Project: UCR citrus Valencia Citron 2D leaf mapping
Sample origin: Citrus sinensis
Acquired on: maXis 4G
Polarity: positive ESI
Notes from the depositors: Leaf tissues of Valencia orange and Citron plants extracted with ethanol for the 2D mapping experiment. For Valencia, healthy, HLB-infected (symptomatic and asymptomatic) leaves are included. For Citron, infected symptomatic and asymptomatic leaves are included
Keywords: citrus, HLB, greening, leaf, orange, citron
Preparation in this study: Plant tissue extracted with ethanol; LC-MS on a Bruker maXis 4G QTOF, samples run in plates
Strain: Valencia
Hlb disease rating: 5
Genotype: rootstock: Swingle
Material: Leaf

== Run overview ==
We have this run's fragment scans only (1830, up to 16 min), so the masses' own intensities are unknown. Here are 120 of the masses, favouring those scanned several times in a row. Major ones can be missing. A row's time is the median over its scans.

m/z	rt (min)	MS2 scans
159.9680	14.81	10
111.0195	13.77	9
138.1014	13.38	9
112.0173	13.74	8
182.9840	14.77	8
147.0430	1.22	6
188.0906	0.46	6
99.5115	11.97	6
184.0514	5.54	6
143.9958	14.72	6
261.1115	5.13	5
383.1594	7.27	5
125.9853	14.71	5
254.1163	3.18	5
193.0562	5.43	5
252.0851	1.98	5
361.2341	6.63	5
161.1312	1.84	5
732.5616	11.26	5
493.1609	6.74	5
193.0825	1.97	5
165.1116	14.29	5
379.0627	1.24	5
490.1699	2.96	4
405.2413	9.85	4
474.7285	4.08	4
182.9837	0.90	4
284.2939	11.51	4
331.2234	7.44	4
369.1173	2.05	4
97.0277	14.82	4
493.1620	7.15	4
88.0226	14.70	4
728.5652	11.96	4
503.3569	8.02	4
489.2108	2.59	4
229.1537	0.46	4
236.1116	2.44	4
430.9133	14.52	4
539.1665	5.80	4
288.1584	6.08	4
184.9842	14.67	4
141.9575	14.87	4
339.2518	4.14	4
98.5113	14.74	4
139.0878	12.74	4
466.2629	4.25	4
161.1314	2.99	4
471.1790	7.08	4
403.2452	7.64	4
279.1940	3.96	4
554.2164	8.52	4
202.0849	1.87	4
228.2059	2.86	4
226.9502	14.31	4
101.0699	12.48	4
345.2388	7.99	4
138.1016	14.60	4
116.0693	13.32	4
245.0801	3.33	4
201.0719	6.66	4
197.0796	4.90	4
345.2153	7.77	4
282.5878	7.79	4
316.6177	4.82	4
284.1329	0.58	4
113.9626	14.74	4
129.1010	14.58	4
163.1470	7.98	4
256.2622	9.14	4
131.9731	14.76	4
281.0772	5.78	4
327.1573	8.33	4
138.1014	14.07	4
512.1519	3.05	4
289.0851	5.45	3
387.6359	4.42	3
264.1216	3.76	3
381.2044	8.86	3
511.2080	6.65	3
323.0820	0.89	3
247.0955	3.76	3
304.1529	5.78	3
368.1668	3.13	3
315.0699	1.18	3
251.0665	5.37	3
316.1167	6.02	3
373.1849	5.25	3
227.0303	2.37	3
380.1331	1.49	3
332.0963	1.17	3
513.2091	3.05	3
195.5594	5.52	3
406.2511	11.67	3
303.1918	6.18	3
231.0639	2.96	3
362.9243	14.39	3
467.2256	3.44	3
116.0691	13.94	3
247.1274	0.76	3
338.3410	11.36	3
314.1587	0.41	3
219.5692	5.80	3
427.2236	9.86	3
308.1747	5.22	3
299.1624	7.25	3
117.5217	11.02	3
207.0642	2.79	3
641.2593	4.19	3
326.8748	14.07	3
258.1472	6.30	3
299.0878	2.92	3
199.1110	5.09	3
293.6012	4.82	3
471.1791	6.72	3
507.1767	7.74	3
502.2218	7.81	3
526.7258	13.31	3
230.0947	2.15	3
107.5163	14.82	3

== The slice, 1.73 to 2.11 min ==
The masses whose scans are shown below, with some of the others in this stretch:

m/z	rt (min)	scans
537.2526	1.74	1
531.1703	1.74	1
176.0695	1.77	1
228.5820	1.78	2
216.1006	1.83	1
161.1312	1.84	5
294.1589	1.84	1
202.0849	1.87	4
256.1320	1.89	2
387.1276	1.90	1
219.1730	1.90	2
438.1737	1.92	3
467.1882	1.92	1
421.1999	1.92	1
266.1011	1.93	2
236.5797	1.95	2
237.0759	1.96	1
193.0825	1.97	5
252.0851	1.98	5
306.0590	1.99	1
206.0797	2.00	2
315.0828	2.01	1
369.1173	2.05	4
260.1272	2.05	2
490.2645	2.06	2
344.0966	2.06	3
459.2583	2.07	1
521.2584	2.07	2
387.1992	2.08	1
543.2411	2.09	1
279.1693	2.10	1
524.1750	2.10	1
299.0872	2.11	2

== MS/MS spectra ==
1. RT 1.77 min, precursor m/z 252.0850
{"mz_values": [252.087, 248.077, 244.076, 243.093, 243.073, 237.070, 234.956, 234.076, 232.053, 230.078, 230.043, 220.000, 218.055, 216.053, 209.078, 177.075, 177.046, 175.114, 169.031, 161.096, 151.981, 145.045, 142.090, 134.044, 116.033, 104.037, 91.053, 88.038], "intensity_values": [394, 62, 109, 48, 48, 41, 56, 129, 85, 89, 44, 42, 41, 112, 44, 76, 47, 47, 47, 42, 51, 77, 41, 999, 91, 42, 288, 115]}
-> Tentatively Phenylacetylaspartic acid, O=C(O)CC(NC(=O)Cc1ccccc1)C(=O)O (C12H13NO5, [M+H]+). Estimated probability 0.60. Class: Carboxylic acids and derivatives.
Ranked candidates for C12H13NO5 [M+H]+:
  Phenylacetylaspartic acid, O=C(O)CC(NC(=O)Cc1ccccc1)C(=O)O, p=0.60
  other, p=0.40
Annotated peaks:
  252.087 C12H14NO5+ precursor
  234.076 C12H12NO4+
  209.078 C11H13O4+
  161.096 C11H13O+
  134.044 C4H8NO4+
  116.033 C4H6NO3+
  91.053 C7H7+
  88.038 C3H6NO2+

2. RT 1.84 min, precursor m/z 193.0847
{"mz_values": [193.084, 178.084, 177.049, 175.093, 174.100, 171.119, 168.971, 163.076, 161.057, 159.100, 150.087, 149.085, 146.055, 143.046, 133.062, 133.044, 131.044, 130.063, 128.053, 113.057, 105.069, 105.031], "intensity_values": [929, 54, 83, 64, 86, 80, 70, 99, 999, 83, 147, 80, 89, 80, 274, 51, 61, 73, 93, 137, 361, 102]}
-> Ion C11H13O3+, likely [M+H]+ of C11H12O3; structure open. Estimated probability 0.91.
Ranked candidates for C11H12O3 [M+H]+:
  methyl 4-methoxycinnamate, COC(=O)C=Cc1ccc(OC)cc1, p=0.38
  C=C(C)C=Cc1occc1C(=O)OC (in silico), p=0.04
  other, p=0.58
Annotated peaks:
  193.084 C11H13O3+ precursor
  161.057 C10H9O2+
  105.069 C8H9+

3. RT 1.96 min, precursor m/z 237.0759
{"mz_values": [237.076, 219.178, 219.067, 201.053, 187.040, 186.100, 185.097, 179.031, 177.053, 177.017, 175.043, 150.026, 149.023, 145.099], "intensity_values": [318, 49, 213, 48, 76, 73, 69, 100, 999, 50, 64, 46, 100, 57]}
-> Best ion formula, uncertain: C12H13O5+. Estimated probability 0.60.
Annotated peaks:
  237.076 C12H13O5+ precursor
  201.053 C12H9O3+
  177.053 C10H9O3+
  177.017 C9H5O4+
  149.023 C8H5O3+

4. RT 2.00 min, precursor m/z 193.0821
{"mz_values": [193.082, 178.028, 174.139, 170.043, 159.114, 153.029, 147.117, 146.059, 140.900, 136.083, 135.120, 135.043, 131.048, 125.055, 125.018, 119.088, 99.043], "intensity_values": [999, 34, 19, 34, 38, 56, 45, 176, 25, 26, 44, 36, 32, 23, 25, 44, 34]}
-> Ion formula C9H14NaO3+; adduct and structure open. Another ion of the same compound would help confirm this.

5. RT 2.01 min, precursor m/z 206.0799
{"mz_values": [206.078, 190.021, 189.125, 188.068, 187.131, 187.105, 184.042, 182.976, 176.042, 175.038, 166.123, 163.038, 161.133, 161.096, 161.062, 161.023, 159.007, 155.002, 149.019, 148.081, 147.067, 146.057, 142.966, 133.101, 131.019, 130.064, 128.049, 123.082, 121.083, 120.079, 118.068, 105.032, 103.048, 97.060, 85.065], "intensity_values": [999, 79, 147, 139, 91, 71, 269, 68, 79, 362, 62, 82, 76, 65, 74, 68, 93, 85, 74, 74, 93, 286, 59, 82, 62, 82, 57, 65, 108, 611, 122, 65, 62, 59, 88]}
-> Best ion formula, uncertain: C11H12NO3+. Possibly formed in the source.

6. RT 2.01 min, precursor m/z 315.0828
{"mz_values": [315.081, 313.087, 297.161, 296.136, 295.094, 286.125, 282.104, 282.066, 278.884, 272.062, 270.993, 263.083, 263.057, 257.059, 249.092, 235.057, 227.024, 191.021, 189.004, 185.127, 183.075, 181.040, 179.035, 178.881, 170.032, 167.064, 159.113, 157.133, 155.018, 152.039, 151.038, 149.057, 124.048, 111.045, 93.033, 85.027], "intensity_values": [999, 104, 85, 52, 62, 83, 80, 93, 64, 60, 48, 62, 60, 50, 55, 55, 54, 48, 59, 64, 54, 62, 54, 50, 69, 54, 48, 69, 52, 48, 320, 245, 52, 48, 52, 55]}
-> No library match. No formula scored well. Fragments with one fitting formula: 157.133 C8H17N2O+, 111.045 C6H7O2+.

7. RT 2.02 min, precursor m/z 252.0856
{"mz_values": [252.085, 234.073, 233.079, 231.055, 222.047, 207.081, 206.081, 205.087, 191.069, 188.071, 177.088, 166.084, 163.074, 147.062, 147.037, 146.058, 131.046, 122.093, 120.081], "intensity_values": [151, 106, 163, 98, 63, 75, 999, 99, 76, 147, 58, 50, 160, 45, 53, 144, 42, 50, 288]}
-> Ion C12H14NO5+, likely [M+H]+ of C12H13NO5; structure open. Estimated probability 0.81.
Annotated peaks:
  252.085 C12H14NO5+ precursor
  234.073 C12H12NO4+
  206.081 C11H12NO3+
  191.069 C11H11O3+
  188.071 C11H10NO2+
  177.088 C11H13O2+
  166.084 C9H12NO2+
  163.074 C10H11O2+
  146.058 C9H8NO+
  120.081 C8H10N+

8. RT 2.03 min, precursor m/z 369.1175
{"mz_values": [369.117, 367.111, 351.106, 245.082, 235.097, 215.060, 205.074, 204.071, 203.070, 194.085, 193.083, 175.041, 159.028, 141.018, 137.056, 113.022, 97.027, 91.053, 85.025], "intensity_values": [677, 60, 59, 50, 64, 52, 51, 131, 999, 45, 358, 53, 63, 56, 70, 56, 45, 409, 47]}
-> Ion formula C17H21O9+; adduct and structure open. Estimated probability 0.95.
Annotated peaks:
  351.106 C17H19O8+
  203.070 C12H11O3+
  193.083 C11H13O3+
  159.028 C6H7O5+
  141.018 C6H5O4+
  113.022 C5H5O3+
  97.027 C5H5O2+
  91.053 C7H7+

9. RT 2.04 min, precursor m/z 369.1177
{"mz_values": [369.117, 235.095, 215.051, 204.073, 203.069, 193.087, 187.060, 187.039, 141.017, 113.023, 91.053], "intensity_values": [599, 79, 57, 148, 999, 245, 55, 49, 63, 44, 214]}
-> Ion formula C17H21O9+; adduct and structure open. Estimated probability 0.95.
Annotated peaks:
  369.117 C17H21O9+ precursor
  235.095 C13H15O4+
  203.069 C12H11O3+
  187.060 C8H11O5+
  141.017 C6H5O4+
  113.023 C5H5O3+
  91.053 C7H7+

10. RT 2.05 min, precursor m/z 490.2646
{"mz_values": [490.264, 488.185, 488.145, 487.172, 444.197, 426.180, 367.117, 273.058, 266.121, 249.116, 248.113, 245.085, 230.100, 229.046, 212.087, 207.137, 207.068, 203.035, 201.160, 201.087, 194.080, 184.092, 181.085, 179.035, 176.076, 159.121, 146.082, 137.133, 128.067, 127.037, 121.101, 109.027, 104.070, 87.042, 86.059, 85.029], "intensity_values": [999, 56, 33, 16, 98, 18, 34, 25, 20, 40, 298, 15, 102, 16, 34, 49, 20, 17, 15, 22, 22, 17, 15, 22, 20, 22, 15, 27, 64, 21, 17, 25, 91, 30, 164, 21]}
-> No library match. No formula scored well. Fragments with one fitting formula: 137.133 C10H17+, 121.101 C9H13+, 104.070 C4H10NO2+, 87.042 C4H7O2+, 86.059 C4H8NO+.

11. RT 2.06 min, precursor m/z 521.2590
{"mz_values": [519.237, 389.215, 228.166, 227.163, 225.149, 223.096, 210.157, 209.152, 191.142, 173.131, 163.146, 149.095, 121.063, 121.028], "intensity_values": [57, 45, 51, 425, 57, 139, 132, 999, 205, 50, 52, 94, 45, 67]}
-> Ion C24H41O12+, likely [M+H]+ of C24H40O12; structure open. Estimated probability 0.96.
Annotated peaks:
  389.215 C19H33O8+
  227.163 C13H23O3+
  223.096 C12H15O4+
  209.152 C13H21O2+
  191.142 C13H19O+
  173.131 C13H17+
  163.146 C12H19+
  149.095 C10H13O+
  121.063 C8H9O+
  121.028 C7H5O2+

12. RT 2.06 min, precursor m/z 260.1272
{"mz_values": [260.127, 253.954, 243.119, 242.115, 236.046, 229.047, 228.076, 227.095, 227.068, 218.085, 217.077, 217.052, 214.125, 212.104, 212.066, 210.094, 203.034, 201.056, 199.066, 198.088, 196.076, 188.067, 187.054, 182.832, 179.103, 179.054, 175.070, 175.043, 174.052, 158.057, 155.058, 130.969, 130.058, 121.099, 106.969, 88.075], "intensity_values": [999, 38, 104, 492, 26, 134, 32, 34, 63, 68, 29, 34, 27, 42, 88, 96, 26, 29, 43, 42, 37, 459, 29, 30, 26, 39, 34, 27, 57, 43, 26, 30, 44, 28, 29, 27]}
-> Ion C15H18NO3+, likely [M+H]+ of C15H17NO3; structure open.

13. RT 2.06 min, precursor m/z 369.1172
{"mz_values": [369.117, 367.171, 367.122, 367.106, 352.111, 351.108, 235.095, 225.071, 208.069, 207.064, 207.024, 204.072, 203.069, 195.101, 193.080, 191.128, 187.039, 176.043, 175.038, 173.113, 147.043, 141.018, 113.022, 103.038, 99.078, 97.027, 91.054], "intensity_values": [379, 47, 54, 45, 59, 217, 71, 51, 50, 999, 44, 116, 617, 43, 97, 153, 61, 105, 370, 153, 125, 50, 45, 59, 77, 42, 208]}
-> Ion formula C17H21O9+; adduct and structure open. Estimated probability 0.97.
Annotated peaks:
  369.117 C17H21O9+ precursor
  235.095 C13H15O4+
  207.064 C11H11O4+
  203.069 C12H11O3+
  195.101 C11H15O3+
  187.039 C11H7O3+
  175.038 C10H7O3+
  147.043 C9H7O2+
  141.018 C6H5O4+
  113.022 C5H5O3+
  103.038 C4H7O3+
  99.078 C6H11O+
  97.027 C5H5O2+
  91.054 C7H7+

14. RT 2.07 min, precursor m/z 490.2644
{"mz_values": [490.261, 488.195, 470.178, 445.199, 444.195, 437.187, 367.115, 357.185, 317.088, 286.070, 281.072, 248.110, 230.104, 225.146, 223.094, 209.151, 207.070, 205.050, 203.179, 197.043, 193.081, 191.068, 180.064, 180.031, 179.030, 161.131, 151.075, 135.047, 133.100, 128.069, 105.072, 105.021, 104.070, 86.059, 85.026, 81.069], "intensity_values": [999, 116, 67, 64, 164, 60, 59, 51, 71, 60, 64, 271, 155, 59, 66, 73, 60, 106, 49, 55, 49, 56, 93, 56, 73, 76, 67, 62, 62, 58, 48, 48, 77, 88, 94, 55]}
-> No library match. No formula scored well. Fragments with one fitting formula: 133.100 C10H13+, 104.070 C4H10NO2+, 86.059 C4H8NO+.

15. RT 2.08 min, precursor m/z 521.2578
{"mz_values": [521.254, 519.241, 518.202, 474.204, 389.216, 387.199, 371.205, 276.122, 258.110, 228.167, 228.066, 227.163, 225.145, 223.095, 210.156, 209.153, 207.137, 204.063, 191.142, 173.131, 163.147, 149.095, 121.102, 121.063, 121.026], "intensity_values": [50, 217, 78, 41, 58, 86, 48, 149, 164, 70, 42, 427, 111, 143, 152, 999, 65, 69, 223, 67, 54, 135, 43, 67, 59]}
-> Ion C24H41O12+, likely [M+H]+ of C24H40O12; structure open. Estimated probability 0.93.
Annotated peaks:
  521.254 C24H41O12+ precursor
  389.216 C19H33O8+
  387.199 C19H31O8+
  371.205 C19H31O7+
  227.163 C13H23O3+
  225.145 C13H21O3+
  223.095 C12H15O4+
  209.153 C13H21O2+
  207.137 C13H19O2+
  191.142 C13H19O+
  173.131 C13H17+
  163.147 C12H19+
  149.095 C10H13O+
  121.102 C9H13+
  121.063 C8H9O+
  121.026 C7H5O2+

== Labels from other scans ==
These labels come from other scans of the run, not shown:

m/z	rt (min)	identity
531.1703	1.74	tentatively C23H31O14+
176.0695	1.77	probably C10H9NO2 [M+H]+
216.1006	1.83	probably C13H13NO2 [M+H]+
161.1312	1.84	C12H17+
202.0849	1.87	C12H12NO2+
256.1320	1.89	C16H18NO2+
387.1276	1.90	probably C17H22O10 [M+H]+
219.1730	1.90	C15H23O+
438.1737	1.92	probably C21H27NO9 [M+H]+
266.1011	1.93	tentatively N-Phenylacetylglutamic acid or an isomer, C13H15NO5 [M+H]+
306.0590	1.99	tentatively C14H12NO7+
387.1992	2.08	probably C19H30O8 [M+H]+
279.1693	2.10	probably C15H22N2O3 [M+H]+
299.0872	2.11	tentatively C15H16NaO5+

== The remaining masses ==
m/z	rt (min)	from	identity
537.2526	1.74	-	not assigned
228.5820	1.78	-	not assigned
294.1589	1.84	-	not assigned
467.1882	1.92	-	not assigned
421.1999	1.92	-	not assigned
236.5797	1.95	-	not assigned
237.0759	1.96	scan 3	tentatively C12H13O5+
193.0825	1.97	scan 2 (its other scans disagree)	probably C11H12O3 [M+H]+
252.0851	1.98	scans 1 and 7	tentatively Phenylacetylaspartic acid, C12H13NO5 [M+H]+
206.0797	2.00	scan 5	tentatively C11H12NO3+
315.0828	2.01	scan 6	not assigned
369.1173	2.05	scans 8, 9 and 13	C17H21O9+
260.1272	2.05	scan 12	probably C15H17NO3 [M+H]+
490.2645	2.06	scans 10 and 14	not assigned
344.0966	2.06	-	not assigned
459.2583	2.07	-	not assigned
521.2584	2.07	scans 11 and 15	probably C24H40O12 [M+H]+
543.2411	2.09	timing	probably [M+Na]+ of the molecule that gives 521.2584 (C24H40O12)
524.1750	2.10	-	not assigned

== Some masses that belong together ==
- At 2.07 min, 2 masses probably come from one molecule, C24H40O12: 521.2584 [M+H]+ and 543.2411 [M+Na]+.